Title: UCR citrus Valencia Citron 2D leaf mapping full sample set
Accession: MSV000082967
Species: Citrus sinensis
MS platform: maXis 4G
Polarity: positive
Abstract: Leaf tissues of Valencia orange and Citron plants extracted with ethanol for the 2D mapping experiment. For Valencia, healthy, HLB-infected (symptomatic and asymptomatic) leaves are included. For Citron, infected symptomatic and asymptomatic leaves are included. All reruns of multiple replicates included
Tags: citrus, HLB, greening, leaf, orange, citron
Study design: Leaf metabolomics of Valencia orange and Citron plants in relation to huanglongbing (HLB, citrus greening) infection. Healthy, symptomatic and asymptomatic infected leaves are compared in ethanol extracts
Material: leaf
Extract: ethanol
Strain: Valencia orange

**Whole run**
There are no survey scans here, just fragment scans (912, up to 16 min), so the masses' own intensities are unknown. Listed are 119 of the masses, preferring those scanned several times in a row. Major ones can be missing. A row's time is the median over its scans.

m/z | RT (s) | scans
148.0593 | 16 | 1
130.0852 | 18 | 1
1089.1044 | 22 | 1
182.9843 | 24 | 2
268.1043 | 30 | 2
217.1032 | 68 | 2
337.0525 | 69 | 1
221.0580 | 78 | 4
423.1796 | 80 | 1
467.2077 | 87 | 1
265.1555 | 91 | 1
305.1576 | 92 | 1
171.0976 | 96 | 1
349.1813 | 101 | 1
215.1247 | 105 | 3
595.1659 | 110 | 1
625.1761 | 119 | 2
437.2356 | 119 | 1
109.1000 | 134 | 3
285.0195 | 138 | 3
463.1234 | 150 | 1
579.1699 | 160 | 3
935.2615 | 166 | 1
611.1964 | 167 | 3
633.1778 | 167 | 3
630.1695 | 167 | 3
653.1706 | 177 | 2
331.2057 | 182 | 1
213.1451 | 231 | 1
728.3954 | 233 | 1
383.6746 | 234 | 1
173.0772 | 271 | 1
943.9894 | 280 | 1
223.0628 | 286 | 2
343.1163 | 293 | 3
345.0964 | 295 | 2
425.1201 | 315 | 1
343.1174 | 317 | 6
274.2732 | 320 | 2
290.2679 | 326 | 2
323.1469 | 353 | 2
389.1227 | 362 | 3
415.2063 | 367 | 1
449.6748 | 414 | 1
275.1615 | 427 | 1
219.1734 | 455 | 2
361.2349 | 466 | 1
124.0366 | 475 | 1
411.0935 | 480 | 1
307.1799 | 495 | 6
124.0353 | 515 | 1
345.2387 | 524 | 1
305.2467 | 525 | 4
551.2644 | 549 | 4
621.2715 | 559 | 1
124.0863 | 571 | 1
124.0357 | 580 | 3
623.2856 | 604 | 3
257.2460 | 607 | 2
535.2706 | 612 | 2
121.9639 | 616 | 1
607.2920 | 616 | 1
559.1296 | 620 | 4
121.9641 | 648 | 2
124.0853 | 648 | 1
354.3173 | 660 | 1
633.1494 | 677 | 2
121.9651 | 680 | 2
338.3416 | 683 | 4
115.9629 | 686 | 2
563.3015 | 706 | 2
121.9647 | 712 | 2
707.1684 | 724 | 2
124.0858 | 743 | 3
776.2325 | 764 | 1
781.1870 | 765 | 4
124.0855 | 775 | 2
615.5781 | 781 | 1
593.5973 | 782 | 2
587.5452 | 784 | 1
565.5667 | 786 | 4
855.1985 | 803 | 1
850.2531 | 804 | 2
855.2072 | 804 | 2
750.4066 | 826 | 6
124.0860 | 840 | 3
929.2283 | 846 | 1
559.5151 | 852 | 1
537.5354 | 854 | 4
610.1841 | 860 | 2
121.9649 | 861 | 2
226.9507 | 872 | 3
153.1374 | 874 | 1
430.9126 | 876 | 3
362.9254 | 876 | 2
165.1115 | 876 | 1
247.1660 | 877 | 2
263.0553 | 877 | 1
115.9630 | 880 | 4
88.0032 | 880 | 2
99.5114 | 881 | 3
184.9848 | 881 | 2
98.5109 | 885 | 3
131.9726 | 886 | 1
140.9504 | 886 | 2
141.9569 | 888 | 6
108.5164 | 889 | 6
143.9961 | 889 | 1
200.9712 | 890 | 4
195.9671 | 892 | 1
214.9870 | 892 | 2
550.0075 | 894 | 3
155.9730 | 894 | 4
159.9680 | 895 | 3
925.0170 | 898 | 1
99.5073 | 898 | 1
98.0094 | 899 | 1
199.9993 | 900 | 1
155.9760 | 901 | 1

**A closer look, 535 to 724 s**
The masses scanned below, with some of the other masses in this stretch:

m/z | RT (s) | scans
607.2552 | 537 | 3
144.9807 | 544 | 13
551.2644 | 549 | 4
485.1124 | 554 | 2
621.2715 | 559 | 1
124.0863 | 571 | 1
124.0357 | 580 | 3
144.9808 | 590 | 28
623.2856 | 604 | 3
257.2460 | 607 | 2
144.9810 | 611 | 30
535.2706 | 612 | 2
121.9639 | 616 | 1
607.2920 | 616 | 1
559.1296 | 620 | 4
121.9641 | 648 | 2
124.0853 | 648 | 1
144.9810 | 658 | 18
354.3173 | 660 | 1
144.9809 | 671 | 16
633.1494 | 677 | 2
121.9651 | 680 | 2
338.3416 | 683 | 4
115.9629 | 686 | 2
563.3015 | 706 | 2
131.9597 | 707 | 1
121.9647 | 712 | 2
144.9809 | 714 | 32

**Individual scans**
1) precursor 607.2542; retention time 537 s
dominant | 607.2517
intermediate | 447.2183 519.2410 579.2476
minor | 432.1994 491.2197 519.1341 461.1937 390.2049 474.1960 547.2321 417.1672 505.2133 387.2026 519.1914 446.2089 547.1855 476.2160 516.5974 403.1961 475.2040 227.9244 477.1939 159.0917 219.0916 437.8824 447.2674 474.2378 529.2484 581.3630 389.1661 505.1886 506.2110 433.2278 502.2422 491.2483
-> Best ion formula, uncertain: C35H35N4O6+. (p = 0.55).
Fragment ions: 159.0917 C10H11N2+ | 219.0916 C15H11N2+ | 389.1661 C27H21N2O+ | 390.2049 C25H28NO3+ | 403.1961 C20H27N4O5+ | 433.2278 C30H29N2O+ | 447.2674 C33H35O+ | 474.1960 C34H24N3+ | 476.2160 C27H30N3O5+ | 505.1886 C30H25N4O4+ | 505.2133 C32H29N2O4+ | 519.1914 C32H27N2O5+ | 519.2410 C32H31N4O3+ | 547.1855 C33H27N2O6+ | 547.2321 C33H31N4O4+ | 607.2517 precursor

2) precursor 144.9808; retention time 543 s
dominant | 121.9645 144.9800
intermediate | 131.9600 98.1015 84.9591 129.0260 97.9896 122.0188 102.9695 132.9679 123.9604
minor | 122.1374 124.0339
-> Likely inorganic or metal-containing ion. (p = 0.80)

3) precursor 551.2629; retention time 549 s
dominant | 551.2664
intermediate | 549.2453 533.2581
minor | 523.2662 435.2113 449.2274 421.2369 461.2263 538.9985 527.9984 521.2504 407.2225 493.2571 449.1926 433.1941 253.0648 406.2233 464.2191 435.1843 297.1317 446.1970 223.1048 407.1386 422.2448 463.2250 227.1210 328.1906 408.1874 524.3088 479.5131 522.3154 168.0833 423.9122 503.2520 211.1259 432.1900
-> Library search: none. Formula: undetermined. Neutral losses: CO to 523.2662, CH2O to 521.2504.

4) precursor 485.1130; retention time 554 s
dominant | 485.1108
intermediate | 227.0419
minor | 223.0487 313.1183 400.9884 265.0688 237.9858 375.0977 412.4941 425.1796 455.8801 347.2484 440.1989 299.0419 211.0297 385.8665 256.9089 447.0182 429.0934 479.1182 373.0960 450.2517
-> Best ion formula, uncertain: C23H21F3N2NaO3S+. Another ion of the same compound would help confirm this. (p = 0.76)

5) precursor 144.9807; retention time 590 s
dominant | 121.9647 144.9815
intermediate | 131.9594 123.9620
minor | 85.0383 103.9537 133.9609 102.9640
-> Likely inorganic or metal-containing ion. (p = 0.80)

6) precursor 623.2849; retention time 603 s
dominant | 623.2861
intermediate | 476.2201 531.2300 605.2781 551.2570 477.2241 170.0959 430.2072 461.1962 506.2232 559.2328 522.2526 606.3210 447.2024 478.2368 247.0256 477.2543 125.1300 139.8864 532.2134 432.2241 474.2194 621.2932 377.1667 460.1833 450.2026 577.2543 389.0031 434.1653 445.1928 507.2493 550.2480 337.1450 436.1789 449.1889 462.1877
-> Best ion formula, uncertain: C36H39N4O6+. A better scan would help confirm this. (p = 0.79).
Chance of each structure for C36H38N4O6 [M+H]+: COC(=O)CCC1=C(C)c2cc3[nH]c(cc4[nH]c(cc5nc(cc1n2)C(CCC(=O)OC)=C5C)c(C1CO1)c4C)c(C1CO1)c3C (0.09) | COC(=O)CCc1c(C)c2cc3nc(cc4nc(cc5[nH]c(cc1[nH]2)c(CCC(=O)OC)c5C)C(CC=O)=C4C)C(CC=O)=C3C (0.08) | something else (0.83)
Fragment ions: 170.0959 C12H12N+ | 449.1889 C34H25O+ | 474.2194 C31H28N3O2+ | 477.2543 C32H33N2O2+ | 478.2368 C32H32NO3+ | 531.2300 C34H31N2O4+ | 532.2134 C34H30NO5+ | 551.2570 C34H35N2O5+ | 559.2328 C34H31N4O4+ | 605.2781 C36H37N4O5+ | 623.2861 precursor

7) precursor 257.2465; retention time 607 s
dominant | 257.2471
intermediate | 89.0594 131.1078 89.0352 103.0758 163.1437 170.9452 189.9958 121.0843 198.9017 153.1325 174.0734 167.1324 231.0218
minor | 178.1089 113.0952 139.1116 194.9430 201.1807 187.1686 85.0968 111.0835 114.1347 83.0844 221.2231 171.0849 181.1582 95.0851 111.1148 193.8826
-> Best ion formula, uncertain: C16H33O2+.

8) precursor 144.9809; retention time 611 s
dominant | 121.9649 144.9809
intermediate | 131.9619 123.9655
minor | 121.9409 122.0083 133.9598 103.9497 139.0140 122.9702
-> Likely inorganic or metal-containing ion. (p = 0.80)

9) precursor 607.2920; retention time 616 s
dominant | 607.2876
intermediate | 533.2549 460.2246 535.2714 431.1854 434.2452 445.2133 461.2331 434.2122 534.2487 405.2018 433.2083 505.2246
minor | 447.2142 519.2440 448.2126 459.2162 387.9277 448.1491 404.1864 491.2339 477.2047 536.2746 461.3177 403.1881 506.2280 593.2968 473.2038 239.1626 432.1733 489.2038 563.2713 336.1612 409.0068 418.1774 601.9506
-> Best ion formula, uncertain: C36H39N4O5+. A better scan would help confirm this. (p = 0.75).
Chance of each structure for C36H38N4O5 [M+H]+: C=CC1=C(C)C2=NC1=CC1=NC(=CC3=NC(=Cc4[nH]c(c(=C(C)O)c4C)=C2)C(C)=C3CCC(=O)OC)C(CCC(=O)OC)=C1C (0.15) | C=CC1=C(C)C2=NC1=Cc1[nH]c(c(=C(C)O)c1C)=CC1=NC(=CC3=NC(=C2)C(C)=C3CCC(=O)OC)C(CCC(=O)OC)=C1C (0.13) | C=Cc1c(C)c2cc3[nH]c(c(C)c3C=C)c(=O)c3nc(cc4[nH]c(cc1[nH]2)c(C)c4CCC(=O)OC)C(CCC(=O)OC)=C3C (0.08) | C=Cc1c(C)c2cc3nc(cc4[nH]c(cc5nc(cc1[nH]2)C1(C)OC51C=C)c(C)c4CCC(=O)OC)C(CCC(=O)OC)=C3C (0.07) | C=CC1=C(C)C2=NC1=CC1=C(O)C(C)(C=C)C(=CC3=NC(=CC4=NC(=C2)C(C)=C4CCC(=O)OC)C(CCC(=O)OC)=C3C)N1 (0.04) | something else (0.53)
Fragment ions: 239.1626 C14H23O3+ | 404.1864 C25H26NO4+ | 405.2018 C26H29O4+ | 432.1733 C33H22N+ | 433.2083 C26H29N2O4+ | 434.2122 C30H28NO2+ | 448.2126 C27H30NO5+ | 461.2331 C30H29N4O+ | 491.2339 C32H31N2O3+ | 505.2246 C31H29N4O3+ | 506.2280 C33H32NO4+ | 533.2549 C33H33N4O3+ | 535.2714 C33H35N4O3+ | 607.2876 precursor

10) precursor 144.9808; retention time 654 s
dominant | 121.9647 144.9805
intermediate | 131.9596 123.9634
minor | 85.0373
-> Best ion formula, uncertain: C2H7ClO3P+. A better scan would help confirm this. Much of the strong signal is not assigned to this ion.

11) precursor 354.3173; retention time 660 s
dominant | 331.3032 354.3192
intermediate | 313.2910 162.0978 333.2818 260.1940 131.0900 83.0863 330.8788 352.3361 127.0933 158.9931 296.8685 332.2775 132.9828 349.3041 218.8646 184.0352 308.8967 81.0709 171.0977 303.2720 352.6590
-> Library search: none. Formula: undetermined.

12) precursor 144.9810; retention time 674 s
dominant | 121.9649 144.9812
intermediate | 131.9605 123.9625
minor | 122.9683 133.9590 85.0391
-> Likely inorganic or metal-containing ion. (p = 0.80)

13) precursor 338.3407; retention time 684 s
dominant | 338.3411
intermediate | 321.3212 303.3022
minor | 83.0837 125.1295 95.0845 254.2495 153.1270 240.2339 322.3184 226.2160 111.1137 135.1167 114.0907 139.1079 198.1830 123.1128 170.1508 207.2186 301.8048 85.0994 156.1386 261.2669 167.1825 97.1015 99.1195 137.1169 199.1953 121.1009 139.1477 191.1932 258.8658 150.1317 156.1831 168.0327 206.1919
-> Best ion formula, uncertain: C22H44NO+.

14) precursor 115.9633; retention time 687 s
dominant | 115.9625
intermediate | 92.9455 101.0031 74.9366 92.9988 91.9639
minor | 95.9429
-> Likely inorganic or metal-containing ion. (p = 0.80)

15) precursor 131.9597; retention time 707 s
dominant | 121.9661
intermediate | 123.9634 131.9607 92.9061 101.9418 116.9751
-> Likely inorganic or metal-containing ion. A better scan would help confirm this. (p = 0.55)

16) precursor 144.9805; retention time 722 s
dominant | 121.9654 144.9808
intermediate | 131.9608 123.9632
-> Best ion formula, uncertain: C2H7ClO3P+. A better scan would help confirm this. Much of the strong signal is not assigned to this ion.

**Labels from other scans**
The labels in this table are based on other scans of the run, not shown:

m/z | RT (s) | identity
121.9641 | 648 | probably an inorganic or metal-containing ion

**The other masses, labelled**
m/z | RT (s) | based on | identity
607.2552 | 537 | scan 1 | tentatively C35H35N4O6+
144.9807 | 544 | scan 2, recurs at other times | probably an inorganic or metal-containing ion (perhaps background, or a peak's tail)
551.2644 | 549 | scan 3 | unknown
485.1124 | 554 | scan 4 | tentatively C23H21F3N2NaO3S+
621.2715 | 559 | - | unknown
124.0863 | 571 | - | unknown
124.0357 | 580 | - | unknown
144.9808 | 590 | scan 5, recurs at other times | probably an inorganic or metal-containing ion (perhaps background, or a peak's tail)
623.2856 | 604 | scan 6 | tentatively C36H39N4O6+
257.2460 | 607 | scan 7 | tentatively C16H33O2+
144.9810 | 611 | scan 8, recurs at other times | probably an inorganic or metal-containing ion (perhaps background, or a peak's tail)
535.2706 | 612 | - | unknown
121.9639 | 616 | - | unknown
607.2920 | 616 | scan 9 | tentatively C36H39N4O5+
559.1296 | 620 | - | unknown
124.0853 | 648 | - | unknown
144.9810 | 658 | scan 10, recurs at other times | tentatively C2H7ClO3P+ (the spectrum may be mixed) (perhaps background, or a peak's tail)
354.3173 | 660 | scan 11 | unknown
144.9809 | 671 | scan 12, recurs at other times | probably an inorganic or metal-containing ion (perhaps background, or a peak's tail)
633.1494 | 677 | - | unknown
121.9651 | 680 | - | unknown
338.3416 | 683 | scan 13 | tentatively C22H44NO+
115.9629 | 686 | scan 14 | probably an inorganic or metal-containing ion
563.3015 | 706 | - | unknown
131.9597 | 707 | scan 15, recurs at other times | probably an inorganic or metal-containing ion (perhaps background, or a peak's tail)
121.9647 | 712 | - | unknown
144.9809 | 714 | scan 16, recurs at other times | tentatively C2H7ClO3P+ (the spectrum may be mixed) (perhaps background, or a peak's tail)